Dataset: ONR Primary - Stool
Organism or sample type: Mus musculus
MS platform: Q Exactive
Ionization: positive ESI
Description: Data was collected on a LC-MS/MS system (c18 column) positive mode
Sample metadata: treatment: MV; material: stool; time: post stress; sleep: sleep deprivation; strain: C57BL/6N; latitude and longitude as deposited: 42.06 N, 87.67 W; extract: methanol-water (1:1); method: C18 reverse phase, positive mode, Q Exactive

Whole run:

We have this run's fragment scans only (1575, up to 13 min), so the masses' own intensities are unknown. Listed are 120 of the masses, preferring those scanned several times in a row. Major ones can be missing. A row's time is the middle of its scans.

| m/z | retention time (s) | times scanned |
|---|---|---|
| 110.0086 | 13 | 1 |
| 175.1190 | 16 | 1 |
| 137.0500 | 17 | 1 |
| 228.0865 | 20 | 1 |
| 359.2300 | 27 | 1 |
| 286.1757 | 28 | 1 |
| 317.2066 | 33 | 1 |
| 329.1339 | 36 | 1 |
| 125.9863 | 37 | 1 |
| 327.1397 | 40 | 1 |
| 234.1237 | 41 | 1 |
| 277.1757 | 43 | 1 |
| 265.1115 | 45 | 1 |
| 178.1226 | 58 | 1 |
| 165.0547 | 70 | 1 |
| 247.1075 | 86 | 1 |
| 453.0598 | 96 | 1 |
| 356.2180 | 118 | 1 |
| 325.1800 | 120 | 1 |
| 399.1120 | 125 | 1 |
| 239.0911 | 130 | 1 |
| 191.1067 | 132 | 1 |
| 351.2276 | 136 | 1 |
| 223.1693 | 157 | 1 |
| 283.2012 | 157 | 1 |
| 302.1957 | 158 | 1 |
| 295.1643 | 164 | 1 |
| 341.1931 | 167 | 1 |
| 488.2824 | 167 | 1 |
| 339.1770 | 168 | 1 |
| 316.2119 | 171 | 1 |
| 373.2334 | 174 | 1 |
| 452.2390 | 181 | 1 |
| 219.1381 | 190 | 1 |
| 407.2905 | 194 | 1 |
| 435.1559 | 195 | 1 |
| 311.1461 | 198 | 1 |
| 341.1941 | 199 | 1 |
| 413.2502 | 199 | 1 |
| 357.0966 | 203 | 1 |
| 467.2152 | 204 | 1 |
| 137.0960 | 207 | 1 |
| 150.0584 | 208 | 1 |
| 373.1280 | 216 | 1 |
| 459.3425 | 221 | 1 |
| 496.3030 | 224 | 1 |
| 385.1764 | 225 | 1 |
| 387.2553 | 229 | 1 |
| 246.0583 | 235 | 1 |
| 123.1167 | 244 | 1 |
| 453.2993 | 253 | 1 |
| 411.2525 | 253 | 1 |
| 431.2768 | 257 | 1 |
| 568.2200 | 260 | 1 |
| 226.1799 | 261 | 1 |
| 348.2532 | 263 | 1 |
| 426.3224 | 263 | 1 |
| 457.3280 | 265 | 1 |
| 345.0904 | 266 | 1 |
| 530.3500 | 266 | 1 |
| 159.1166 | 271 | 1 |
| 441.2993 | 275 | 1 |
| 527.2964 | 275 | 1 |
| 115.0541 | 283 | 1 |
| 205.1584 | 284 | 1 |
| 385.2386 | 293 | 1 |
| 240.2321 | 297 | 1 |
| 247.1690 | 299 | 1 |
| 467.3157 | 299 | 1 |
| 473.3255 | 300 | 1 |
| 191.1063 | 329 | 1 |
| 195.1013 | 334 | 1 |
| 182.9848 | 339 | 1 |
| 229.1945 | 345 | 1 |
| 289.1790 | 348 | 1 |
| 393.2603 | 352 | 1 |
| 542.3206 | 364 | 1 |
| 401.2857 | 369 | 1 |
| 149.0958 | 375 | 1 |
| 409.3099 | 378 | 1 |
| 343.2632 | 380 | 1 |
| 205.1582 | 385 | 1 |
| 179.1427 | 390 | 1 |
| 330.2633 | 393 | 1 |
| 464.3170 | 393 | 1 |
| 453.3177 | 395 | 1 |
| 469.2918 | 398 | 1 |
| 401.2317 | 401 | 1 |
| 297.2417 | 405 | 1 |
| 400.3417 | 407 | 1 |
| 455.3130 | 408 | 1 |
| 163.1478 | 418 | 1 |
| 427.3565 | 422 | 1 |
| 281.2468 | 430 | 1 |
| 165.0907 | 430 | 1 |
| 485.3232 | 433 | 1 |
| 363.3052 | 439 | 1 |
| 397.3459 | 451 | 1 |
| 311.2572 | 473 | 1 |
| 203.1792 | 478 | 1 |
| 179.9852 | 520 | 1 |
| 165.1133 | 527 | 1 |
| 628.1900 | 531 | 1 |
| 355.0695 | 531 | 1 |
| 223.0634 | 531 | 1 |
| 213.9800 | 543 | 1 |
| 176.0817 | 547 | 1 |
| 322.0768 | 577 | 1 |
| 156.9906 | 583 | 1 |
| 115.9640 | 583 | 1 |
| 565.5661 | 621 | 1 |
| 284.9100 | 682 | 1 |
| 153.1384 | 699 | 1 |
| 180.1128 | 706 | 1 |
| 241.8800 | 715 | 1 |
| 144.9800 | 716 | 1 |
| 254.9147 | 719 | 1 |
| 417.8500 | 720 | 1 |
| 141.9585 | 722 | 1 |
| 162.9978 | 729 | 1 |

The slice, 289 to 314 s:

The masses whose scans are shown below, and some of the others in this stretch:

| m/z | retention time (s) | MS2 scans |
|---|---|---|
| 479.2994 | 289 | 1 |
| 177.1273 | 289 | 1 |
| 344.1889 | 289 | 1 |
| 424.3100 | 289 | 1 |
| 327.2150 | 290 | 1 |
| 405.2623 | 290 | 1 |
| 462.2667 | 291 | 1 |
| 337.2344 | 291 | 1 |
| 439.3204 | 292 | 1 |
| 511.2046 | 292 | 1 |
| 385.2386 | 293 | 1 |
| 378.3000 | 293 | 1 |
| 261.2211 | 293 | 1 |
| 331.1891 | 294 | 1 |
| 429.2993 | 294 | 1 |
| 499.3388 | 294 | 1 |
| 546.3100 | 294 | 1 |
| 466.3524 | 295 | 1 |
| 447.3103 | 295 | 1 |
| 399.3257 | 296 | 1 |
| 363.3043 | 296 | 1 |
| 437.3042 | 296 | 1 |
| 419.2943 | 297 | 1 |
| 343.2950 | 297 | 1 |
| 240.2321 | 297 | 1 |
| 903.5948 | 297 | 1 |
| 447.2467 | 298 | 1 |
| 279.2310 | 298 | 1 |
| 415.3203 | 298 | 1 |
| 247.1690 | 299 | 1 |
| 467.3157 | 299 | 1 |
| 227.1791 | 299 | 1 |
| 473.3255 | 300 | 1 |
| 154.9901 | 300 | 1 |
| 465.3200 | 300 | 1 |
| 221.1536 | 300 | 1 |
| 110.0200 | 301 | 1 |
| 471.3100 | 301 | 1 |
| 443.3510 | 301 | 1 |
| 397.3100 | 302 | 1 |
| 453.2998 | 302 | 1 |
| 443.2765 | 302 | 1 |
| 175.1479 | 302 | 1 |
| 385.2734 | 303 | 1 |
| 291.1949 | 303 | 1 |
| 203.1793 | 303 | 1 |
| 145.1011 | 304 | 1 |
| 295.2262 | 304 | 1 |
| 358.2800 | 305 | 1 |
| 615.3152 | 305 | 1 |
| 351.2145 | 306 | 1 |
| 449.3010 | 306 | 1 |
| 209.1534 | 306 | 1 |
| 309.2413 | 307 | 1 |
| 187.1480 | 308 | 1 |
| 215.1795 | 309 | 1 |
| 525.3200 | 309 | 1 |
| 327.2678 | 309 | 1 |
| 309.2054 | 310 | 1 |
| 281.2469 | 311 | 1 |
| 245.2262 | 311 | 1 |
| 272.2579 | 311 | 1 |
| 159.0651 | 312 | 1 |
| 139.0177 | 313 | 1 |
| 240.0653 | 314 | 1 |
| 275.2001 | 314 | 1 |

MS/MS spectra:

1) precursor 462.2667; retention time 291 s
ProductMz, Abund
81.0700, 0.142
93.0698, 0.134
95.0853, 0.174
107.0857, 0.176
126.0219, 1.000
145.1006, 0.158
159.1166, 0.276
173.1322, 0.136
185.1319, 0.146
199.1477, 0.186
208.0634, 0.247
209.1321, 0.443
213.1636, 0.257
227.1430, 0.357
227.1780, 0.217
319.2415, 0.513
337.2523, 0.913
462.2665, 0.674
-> Best ion formula, uncertain: C26H40NO4S+.
Peak assignments: 81.0700 C6H9+; 93.0698 C7H9+; 95.0853 C7H11+; 107.0857 C8H11+; 126.0219 C2H8NO3S+; 145.1006 C11H13+; 159.1166 C12H15+; 173.1322 C13H17+; 185.1319 C14H17+; 199.1477 C15H19+; 208.0634 C7H14NO4S+; 209.1321 C16H17+; 213.1636 C16H21+; 227.1430 C16H19O+; 319.2415 C24H31+; 337.2523 C24H33O+ loss of C2H7NO3S; 462.2665 precursor

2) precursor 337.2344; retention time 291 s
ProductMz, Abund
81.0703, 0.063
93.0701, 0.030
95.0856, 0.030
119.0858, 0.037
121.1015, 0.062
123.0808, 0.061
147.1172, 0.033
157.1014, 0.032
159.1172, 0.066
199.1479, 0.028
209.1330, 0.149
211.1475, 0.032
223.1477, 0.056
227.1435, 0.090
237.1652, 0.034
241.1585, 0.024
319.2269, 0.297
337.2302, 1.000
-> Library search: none. No confident formula. Fragments with one fitting formula: 123.0808 C8H11O+, 121.1015 C9H13+, 119.0858 C9H11+, 95.0856 C7H11+, 93.0701 C7H9+, 81.0703 C6H9+.

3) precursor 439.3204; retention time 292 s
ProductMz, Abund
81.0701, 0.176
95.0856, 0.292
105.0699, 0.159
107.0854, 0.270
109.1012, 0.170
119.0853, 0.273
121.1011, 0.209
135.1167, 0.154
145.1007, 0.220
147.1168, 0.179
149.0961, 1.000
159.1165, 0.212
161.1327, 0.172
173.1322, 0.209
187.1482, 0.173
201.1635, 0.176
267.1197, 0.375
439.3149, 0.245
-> Composition C29H43O3+; not identified further.
Peak assignments: 81.0701 C6H9+; 95.0856 C7H11+; 105.0699 C8H9+; 107.0854 C8H11+; 109.1012 C8H13+; 119.0853 C9H11+; 121.1011 C9H13+; 135.1167 C10H15+; 145.1007 C11H13+; 147.1168 C11H15+; 149.0961 C10H13O+; 159.1165 C12H15+; 161.1327 C12H17+; 173.1322 C13H17+; 187.1482 C14H19+; 201.1635 C15H21+

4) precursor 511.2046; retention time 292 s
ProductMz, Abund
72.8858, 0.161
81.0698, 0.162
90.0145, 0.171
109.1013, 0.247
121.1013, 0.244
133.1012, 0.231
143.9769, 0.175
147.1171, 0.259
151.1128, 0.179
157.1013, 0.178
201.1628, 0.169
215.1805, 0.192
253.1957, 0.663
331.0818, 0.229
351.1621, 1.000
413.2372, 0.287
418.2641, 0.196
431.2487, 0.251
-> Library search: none. No confident formula. Mass differences fit SO3 to 431.2487. Fragments with one fitting formula: 157.1013 C12H13+, 147.1171 C11H15+, 133.1012 C10H13+, 121.1013 C9H13+, 109.1013 C8H13+, 81.0698 C6H9+.

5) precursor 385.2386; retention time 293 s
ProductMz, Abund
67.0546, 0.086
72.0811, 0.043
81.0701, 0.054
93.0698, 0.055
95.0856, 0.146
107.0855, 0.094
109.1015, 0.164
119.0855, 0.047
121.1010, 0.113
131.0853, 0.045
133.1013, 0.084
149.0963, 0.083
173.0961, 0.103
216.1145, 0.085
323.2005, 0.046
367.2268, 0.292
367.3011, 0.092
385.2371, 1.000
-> Best ion formula, uncertain: C24H33O4+. A better scan would help confirm this.
Peak assignments: 67.0546 C5H7+; 81.0701 C6H9+; 93.0698 C7H9+; 95.0856 C7H11+; 107.0855 C8H11+; 109.1015 C8H13+; 119.0855 C9H11+; 121.1010 C9H13+; 131.0853 C10H11+; 133.1013 C10H13+; 149.0963 C10H13O+; 173.0961 C12H13O+; 216.1145 C14H16O2+•; 323.2005 C22H27O2+ loss of C2H6O2; 367.2268 C24H31O3+ loss of H2O; 385.2371 precursor

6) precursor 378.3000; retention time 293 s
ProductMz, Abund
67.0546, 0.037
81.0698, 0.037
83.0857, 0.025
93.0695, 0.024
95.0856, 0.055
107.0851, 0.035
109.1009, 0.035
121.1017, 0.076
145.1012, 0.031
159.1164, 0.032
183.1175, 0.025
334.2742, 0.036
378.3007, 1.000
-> Composition C23H40NO3+; not identified further.
Peak assignments: 67.0546 C5H7+; 81.0698 C6H9+; 83.0857 C6H11+; 93.0695 C7H9+; 95.0856 C7H11+; 107.0851 C8H11+; 109.1009 C8H13+; 121.1017 C9H13+; 145.1012 C11H13+; 159.1164 C12H15+; 183.1175 C14H15+; 334.2742 C21H36NO2+ loss of C2H4O; 378.3007 precursor

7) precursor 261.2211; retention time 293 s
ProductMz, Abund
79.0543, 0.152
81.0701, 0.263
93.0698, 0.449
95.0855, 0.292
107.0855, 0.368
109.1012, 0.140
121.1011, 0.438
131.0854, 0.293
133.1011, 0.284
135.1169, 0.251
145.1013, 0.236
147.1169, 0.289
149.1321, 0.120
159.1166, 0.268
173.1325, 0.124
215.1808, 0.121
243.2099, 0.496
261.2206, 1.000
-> Composition C18H29O+; not identified further. Class: Fatty Acyls.
Peak assignments: 79.0543 C6H7+ loss of C12H22O; 81.0701 C6H9+ loss of C12H20O; 93.0698 C7H9+ loss of C11H20O; 95.0855 C7H11+ loss of C11H18O; 107.0855 C8H11+ loss of C10H18O; 109.1012 C8H13+ loss of C10H16O; 121.1011 C9H13+ loss of C9H16O; 131.0854 C10H11+ loss of C8H18O; 133.1011 C10H13+ loss of C8H16O; 135.1169 C10H15+ loss of C8H14O; 145.1013 C11H13+ loss of C7H16O; 147.1169 C11H15+ loss of C7H14O; 149.1321 C11H17+ loss of C7H12O; 159.1166 C12H15+ loss of C6H14O; 173.1325 C13H17+ loss of C5H12O; 243.2099 C18H27+ loss of H2O; 261.2206 precursor

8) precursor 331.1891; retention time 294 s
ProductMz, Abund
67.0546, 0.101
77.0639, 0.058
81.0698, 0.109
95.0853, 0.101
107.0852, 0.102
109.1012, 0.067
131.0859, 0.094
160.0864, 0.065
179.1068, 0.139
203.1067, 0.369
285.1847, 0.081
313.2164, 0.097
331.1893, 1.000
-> Composition C20H27O4+; not identified further.
Peak assignments: 67.0546 C5H7+; 81.0698 C6H9+; 95.0853 C7H11+; 107.0852 C8H11+; 109.1012 C8H13+; 131.0859 C10H11+; 179.1068 C11H15O2+ loss of C9H12O2; 203.1067 C13H15O2+ loss of C7H12O2; 285.1847 C19H25O2+ loss of CH2O2; 331.1893 precursor

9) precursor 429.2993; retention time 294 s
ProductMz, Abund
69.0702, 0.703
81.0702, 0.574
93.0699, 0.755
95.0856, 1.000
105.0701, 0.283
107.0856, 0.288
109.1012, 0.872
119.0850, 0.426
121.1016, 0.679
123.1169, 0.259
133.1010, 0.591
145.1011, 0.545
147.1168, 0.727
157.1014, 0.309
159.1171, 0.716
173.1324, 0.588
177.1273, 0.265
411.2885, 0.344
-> Level 3: related to the [M+H-H2O]+ ion of Asiatic Acid, CC1CCC2(C(=O)O)CCC3(C)C(=CCC4C5(C)CC(O)C(O)C(C)(CO)C5CCC43C)C2C1C, with -C3H6 (-42.0470 Da). That gives C27H41O4+. The scaffold is a hypothesis.
Peak assignments: 69.0702 C5H9+; 81.0702 C6H9+; 93.0699 C7H9+; 95.0856 C7H11+; 105.0701 C8H9+; 107.0856 C8H11+; 109.1012 C8H13+; 119.0850 C9H11+; 121.1016 C9H13+; 133.1010 C10H13+; 145.1011 C11H13+; 147.1168 C11H15+; 157.1014 C12H13+; 159.1171 C12H15+; 173.1324 C13H17+; 177.1273 C12H17O+; 411.2885 C27H39O3+ loss of H2O

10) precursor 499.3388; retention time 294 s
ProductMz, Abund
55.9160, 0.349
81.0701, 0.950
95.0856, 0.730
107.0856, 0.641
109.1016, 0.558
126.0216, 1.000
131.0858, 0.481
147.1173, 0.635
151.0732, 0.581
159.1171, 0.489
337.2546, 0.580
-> Best ion formula, uncertain: C31H47O5+. A better scan would help confirm this.
Candidates for C31H48O6 [M+H-H2O]+, with the chance of each: Fusidic acid, CC(=O)OC1CC2(C)C(CC(O)C3C4(C)CCC(O)C(C)C4CCC32C)C1=C(CCC=C(C)C)C(=O)O (16%); other (84%)
Peak assignments: 81.0701 C6H9+; 95.0856 C7H11+; 107.0856 C8H11+; 109.1016 C8H13+; 131.0858 C10H11+; 147.1173 C11H15+; 159.1171 C12H15+

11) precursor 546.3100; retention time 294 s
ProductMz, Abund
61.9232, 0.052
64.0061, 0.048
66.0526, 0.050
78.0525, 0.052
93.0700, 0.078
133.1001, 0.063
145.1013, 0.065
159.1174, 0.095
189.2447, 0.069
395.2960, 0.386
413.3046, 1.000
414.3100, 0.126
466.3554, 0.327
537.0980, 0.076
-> Best ion formula, uncertain: C27H48NO8S+.

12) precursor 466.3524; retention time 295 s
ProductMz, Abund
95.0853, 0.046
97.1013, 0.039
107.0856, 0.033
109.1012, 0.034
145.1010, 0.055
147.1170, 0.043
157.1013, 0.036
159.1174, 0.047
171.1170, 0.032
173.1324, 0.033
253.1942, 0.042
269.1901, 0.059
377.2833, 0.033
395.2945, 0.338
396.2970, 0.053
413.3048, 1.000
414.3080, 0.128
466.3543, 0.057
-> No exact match. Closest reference: trihydroxycholestanoic acid, CC(CCCC(C)C1CCC2C3C(O)CC4CC(O)CCC4(C)C3CC(O)C12C)C(=O)O ([M+NH4]+ 468.3684), shifted by -2.0157 (-H2). Ion C27H48NO5+, neutral C27H44O5. Reads as two fewer hydrogens (one more ring or double bond). The link is tentative.
Peak assignments: 95.0853 C7H11+; 97.1013 C7H13+; 107.0856 C8H11+; 109.1012 C8H13+; 145.1010 C11H13+; 147.1170 C11H15+; 157.1013 C12H13+; 159.1174 C12H15+; 171.1170 C13H15+; 173.1324 C13H17+; 253.1942 C19H25+; 377.2833 C27H37O+; 395.2945 C27H39O2+; 413.3048 C27H41O3+ loss of 2 H2O + NH3; 466.3543 precursor

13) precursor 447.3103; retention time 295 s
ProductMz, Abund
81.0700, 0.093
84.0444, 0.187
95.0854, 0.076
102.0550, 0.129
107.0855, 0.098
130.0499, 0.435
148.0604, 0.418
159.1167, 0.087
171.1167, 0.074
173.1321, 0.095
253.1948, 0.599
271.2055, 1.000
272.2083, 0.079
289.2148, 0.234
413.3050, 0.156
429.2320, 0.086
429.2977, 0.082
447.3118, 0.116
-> Ion C27H43O5+, likely [M+H]+ of C27H42O5; structure open. Class: Steroids and steroid derivatives.
Peak assignments: 81.0700 C6H9+; 95.0854 C7H11+; 107.0855 C8H11+; 159.1167 C12H15+; 171.1167 C13H15+; 173.1321 C13H17+; 253.1948 C19H25+ loss of C8H18O5; 271.2055 C19H27O+ loss of C8H16O4; 289.2148 C19H29O2+ loss of C8H14O3; 429.2977 C27H41O4+ loss of H2O; 447.3118 precursor

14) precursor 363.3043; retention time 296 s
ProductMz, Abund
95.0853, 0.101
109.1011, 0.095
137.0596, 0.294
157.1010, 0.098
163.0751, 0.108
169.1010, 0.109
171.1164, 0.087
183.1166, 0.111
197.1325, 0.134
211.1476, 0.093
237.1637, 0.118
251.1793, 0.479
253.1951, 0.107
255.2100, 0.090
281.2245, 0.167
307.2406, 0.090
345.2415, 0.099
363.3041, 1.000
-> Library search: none. No confident formula. Fragments with one fitting formula: 171.1164 C13H15+, 169.1010 C13H13+, 157.1010 C12H13+, 109.1011 C8H13+, 95.0853 C7H11+.

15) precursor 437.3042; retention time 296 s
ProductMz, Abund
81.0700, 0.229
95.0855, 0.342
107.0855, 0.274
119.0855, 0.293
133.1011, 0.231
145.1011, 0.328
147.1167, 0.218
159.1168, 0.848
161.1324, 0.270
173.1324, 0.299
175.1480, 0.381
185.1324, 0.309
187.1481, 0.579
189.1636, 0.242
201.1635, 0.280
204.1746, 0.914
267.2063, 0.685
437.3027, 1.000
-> Best ion formula, uncertain: C29H41O3+. This ion alone may not settle the call.
Peak assignments: 81.0700 C6H9+; 95.0855 C7H11+; 107.0855 C8H11+; 119.0855 C9H11+; 133.1011 C10H13+; 145.1011 C11H13+; 147.1167 C11H15+; 159.1168 C12H15+; 161.1324 C12H17+; 173.1324 C13H17+; 175.1480 C13H19+; 185.1324 C14H17+; 187.1481 C14H19+; 189.1636 C14H21+; 201.1635 C15H21+; 437.3027 precursor

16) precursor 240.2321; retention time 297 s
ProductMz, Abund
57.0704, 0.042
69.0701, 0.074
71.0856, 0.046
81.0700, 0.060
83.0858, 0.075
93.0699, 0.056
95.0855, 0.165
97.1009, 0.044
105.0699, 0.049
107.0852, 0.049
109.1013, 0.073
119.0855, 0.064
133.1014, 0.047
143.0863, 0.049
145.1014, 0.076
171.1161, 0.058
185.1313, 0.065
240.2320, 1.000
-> Best ion formula, uncertain: C15H30NO+.
Peak assignments: 57.0704 C4H9+ loss of C11H21NO; 69.0701 C5H9+ loss of C10H21NO; 71.0856 C5H11+ loss of C10H19NO; 81.0700 C6H9+ loss of C9H21NO; 83.0858 C6H11+ loss of C9H19NO; 93.0699 C7H9+; 95.0855 C7H11+ loss of C8H19NO; 97.1009 C7H13+ loss of C8H17NO; 105.0699 C8H9+; 107.0852 C8H11+; 109.1013 C8H13+ loss of C7H17NO; 119.0855 C9H11+; 240.2320 precursor

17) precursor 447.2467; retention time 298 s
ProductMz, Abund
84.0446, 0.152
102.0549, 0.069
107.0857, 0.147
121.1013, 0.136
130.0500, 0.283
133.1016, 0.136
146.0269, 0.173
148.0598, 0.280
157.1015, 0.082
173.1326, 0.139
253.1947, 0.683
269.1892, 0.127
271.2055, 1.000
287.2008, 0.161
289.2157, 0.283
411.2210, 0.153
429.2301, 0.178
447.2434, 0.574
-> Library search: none. No confident formula. Fragments with one fitting formula: 173.1326 C13H17+, 157.1015 C12H13+, 133.1016 C10H13+, 130.0500 C5H8NO3+, 121.1013 C9H13+, 107.0857 C8H11+, 102.0549 C4H8NO2+, 84.0446 C4H6NO+. Often a marker: 84.0446 (glutamate or glutamine fragment); isomers are possible.

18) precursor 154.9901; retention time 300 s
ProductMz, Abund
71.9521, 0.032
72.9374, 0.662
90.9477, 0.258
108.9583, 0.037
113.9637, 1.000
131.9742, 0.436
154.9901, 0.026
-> Likely inorganic or metal-containing ion.

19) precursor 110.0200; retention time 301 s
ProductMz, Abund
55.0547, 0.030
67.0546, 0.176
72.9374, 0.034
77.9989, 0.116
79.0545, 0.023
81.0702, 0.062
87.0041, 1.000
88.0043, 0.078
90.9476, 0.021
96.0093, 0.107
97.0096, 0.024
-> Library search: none. No confident formula.

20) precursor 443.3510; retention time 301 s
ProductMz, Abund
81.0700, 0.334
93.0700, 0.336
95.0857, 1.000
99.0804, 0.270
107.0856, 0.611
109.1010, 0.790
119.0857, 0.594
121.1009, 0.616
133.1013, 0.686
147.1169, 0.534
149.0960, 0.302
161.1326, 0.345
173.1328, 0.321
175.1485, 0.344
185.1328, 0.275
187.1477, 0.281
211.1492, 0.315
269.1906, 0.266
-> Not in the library, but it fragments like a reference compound (CC(C(O)C=CC(C)(C)O)C1CCC2(C)C3C(=O)C=C4C(CCC(O)C4(C)C)C3(C)CCC12C) offset by -30.0106 = -CH2O. So [M+H]+ of C29H46O3. Treat the relationship as a lead only.
Peak assignments: 81.0700 C6H9+; 93.0700 C7H9+; 95.0857 C7H11+; 107.0856 C8H11+; 109.1010 C8H13+; 119.0857 C9H11+; 121.1009 C9H13+; 133.1013 C10H13+; 147.1169 C11H15+; 149.0960 C10H13O+; 161.1326 C12H17+; 173.1328 C13H17+; 175.1485 C13H19+; 185.1328 C14H17+; 187.1477 C14H19+

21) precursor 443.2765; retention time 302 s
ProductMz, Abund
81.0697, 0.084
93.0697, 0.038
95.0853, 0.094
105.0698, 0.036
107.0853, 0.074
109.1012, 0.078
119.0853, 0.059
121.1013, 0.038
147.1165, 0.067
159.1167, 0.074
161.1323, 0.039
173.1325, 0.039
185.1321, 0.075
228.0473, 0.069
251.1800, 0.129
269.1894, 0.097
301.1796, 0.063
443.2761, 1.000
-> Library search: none. Tentative formulas, best first: C22H39N2O7+, score 0.13. Fragments with one fitting formula: 173.1325 C13H17+, 161.1323 C12H17+, 159.1167 C12H15+, 147.1165 C11H15+, 121.1013 C9H13+, 119.0853 C9H11+, 109.1012 C8H13+, 107.0853 C8H11+, 105.0698 C8H9+, 95.0853 C7H11+, 93.0697 C7H9+, 81.0697 C6H9+.

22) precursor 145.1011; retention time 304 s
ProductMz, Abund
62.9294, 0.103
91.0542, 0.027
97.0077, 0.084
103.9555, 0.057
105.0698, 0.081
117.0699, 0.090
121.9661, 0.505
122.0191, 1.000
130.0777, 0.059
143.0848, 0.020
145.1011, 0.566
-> Composition C11H13+; not identified further. A better scan would help confirm this. Much of the strong signal is not assigned to this ion.

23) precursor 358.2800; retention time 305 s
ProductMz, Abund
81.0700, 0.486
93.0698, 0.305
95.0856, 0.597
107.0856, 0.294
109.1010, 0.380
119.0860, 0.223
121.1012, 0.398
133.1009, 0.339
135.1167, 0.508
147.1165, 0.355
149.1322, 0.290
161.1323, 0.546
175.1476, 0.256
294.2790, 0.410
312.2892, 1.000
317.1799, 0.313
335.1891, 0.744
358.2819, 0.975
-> Best ion formula, uncertain: C24H37O2+. The selected precursor is its M+1 isotope peak.

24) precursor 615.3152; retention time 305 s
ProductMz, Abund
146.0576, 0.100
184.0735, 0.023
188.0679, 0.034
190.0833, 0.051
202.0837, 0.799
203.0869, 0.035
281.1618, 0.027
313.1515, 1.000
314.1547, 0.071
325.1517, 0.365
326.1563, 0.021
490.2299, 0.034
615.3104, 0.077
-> Likely Urobilinogen, CCC1=C(C)C(Cc2[nH]c(Cc3[nH]c(CC4NC(=O)C(C)=C4CC)c(C)c3CCC(=O)O)c(CCC(=O)O)c2C)NC1=O (C33H44N4O6, [M+Na]+).
Candidates for C33H44N4O6 [M+Na]+, with the chance of each: Urobilinogen, CCC1=C(C)C(Cc2[nH]c(Cc3[nH]c(CC4NC(=O)C(C)=C4CC)c(C)c3CCC(=O)O)c(CCC(=O)O)c2C)NC1=O (74%); CCC1=C(C)C(Cc2[nH]c(Cc3[nH]c(CC4NC(=O)C(CC)=C4C)c(C)c3CCC(=O)O)c(CCC(=O)O)c2C)NC1=O (8%); other (18%)
Peak assignments: 146.0576 C7H9NNaO+; 190.0833 C9H13NNaO2+; 202.0837 C10H13NNaO2+; 615.3104 precursor

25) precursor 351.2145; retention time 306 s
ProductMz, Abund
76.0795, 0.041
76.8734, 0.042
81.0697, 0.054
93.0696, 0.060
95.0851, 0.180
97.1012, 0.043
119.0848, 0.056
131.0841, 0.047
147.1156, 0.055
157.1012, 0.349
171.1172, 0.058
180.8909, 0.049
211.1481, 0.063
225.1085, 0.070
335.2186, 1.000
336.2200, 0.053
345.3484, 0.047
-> Best ion formula, uncertain: C20H31O5+. A better scan would help confirm this.

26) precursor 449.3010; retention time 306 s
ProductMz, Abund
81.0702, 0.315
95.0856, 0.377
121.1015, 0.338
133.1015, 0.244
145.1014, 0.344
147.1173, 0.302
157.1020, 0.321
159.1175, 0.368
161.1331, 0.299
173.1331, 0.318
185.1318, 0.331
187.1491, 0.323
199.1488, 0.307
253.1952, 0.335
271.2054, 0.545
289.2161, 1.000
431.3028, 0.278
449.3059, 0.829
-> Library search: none. No confident formula. Fragments with one fitting formula: 173.1331 C13H17+, 161.1331 C12H17+, 147.1173 C11H15+, 145.1014 C11H13+, 133.1015 C10H13+, 121.1015 C9H13+, 95.0856 C7H11+, 81.0702 C6H9+.

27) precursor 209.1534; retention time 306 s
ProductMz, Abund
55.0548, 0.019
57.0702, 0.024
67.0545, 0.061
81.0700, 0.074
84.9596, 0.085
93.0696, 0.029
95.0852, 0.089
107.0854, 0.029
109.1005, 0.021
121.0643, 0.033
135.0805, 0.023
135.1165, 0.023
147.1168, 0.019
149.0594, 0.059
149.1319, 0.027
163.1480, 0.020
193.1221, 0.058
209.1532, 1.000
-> Composition C13H21O2+; not identified further. A better scan would help confirm this.
Peak assignments: 55.0548 C4H7+ loss of C9H14O2; 57.0702 C4H9+ loss of C9H12O2; 67.0545 C5H7+ loss of C8H14O2; 81.0700 C6H9+ loss of C7H12O2; 93.0696 C7H9+ loss of C6H12O2; 95.0852 C7H11+ loss of C6H10O2; 107.0854 C8H11+ loss of C5H10O2; 109.1005 C8H13+ loss of C5H8O2; 121.0643 C8H9O+ loss of C5H12O; 135.0805 C9H11O+ loss of C4H10O; 135.1165 C10H15+ loss of C3H6O2; 147.1168 C11H15+ loss of C2H6O2; 149.1319 C11H17+ loss of C2H4O2; 163.1480 C12H19+ loss of CH2O2; 193.1221 C12H17O2+ loss of CH4; 209.1532 precursor

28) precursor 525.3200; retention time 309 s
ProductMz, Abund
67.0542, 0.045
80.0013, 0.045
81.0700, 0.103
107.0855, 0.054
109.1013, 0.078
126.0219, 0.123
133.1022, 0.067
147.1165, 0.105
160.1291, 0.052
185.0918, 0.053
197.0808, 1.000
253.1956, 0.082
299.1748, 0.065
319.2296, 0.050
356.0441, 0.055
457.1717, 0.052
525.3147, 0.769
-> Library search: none. No confident formula. Fragments with one fitting formula: 147.1165 C11H15+, 109.1013 C8H13+, 107.0855 C8H11+, 81.0700 C6H9+.

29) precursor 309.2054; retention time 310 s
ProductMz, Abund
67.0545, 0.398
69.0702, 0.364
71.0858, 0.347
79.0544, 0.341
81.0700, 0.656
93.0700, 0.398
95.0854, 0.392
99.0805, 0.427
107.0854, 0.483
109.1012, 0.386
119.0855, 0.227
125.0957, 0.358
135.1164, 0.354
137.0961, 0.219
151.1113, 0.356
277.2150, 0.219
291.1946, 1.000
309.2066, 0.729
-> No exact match. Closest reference: FA 18:3;O ([M+H]+ 295.2268), shifted by +13.9793 (+O -H2). Formula C18H28O4, [M+H]+. Suggests CH2 oxidized to a carbonyl. Treat the relationship as a lead only.
Peak assignments: 67.0545 C5H7+; 69.0702 C5H9+; 71.0858 C5H11+; 79.0544 C6H7+; 81.0700 C6H9+; 93.0700 C7H9+; 95.0854 C7H11+; 99.0805 C6H11O+; 107.0854 C8H11+; 109.1012 C8H13+; 119.0855 C9H11+ loss of C9H18O4; 125.0957 C8H13O+ loss of C10H16O3; 135.1164 C10H15+ loss of C8H14O4; 137.0961 C9H13O+ loss of C9H16O3; 151.1113 C10H15O+ loss of C8H14O3; 291.1946 C18H27O3+ loss of H2O; 309.2066 precursor

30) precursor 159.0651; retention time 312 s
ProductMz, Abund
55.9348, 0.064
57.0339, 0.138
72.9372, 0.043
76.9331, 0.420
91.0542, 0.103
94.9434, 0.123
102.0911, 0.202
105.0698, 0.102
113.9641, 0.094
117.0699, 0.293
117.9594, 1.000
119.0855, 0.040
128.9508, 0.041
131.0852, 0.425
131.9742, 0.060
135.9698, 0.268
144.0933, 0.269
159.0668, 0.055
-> Likely inorganic or metal-containing ion. A better scan would help confirm this.

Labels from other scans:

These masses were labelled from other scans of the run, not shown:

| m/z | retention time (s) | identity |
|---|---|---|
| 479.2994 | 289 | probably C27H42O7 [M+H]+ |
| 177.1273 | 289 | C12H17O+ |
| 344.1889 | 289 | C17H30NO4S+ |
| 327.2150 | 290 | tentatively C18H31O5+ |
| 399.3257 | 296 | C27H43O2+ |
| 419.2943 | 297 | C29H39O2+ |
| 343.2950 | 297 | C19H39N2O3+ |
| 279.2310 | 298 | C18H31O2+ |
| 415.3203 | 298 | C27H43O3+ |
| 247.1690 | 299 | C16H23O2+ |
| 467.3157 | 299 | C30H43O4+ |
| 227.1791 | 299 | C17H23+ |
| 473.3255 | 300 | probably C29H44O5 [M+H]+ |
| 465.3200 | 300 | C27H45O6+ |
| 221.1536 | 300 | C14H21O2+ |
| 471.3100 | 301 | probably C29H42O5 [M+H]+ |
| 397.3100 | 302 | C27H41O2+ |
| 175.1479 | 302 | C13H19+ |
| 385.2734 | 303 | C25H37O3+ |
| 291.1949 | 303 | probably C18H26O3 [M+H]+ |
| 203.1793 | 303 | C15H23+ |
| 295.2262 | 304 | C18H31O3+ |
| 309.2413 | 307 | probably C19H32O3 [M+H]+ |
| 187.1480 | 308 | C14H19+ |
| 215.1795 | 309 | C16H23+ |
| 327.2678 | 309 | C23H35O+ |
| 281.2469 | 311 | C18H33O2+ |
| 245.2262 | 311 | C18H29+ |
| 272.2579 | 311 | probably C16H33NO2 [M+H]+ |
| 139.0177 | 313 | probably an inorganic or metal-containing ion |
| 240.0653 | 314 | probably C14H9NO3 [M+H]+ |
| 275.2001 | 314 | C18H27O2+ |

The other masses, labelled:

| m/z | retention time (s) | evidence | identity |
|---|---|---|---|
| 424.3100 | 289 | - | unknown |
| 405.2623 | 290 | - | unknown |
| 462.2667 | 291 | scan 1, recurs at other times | tentatively C26H40NO4S+ (perhaps background, or a peak's tail) |
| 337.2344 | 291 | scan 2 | unknown |
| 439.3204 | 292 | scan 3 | C29H43O3+ |
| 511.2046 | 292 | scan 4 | unknown |
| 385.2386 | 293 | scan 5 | tentatively C24H33O4+ |
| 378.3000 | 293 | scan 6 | C23H40NO3+ |
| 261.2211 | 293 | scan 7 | C18H29O+ |
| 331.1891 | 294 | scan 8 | C20H27O4+ |
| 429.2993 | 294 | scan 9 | C27H41O4+ |
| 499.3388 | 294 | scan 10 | tentatively C31H47O5+ |
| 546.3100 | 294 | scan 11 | tentatively C27H48NO8S+ |
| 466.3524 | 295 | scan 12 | probably C27H44O5 [M+NH4]+ |
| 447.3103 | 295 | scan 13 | probably C27H42O5 [M+H]+ |
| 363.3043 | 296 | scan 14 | unknown |
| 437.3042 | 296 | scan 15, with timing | probably [M+H-2H2O]+ of the molecule that gives 473.3255 (C29H44O5) |
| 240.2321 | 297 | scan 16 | tentatively C15H30NO+ |
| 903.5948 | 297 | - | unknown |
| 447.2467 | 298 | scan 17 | unknown |
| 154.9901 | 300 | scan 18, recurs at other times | probably an inorganic or metal-containing ion (perhaps background, or a peak's tail) |
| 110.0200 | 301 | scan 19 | unknown |
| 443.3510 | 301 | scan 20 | probably C29H46O3 [M+H]+ |
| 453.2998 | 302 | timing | probably [M+H-H2O]+ of the molecule that gives 471.3100 (C29H42O5) |
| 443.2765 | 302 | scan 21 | unknown |
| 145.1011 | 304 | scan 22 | probably C11H13+ (the spectrum may be mixed) |
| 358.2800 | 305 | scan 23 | perhaps an isotope peak of C24H37O2+ |
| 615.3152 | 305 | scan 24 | likely Urobilinogen, C33H44N4O6 [M+Na]+ |
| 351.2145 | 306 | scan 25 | tentatively C20H31O5+ |
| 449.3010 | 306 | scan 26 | unknown |
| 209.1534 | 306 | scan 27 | probably C13H21O2+ |
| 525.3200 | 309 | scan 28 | unknown |
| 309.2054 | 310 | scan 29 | probably C18H28O4 [M+H]+ |
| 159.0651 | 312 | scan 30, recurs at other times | probably an inorganic or metal-containing ion (perhaps background, or a peak's tail) |

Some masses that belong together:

- At 300 s, 2 masses probably come from one molecule, C29H44O5: 473.3255 [M+H]+ and 437.3042 [M+H-2H2O]+.
- At 301 s, 2 masses probably come from one molecule, C29H42O5: 471.3100 [M+H]+ and 453.2998 [M+H-H2O]+.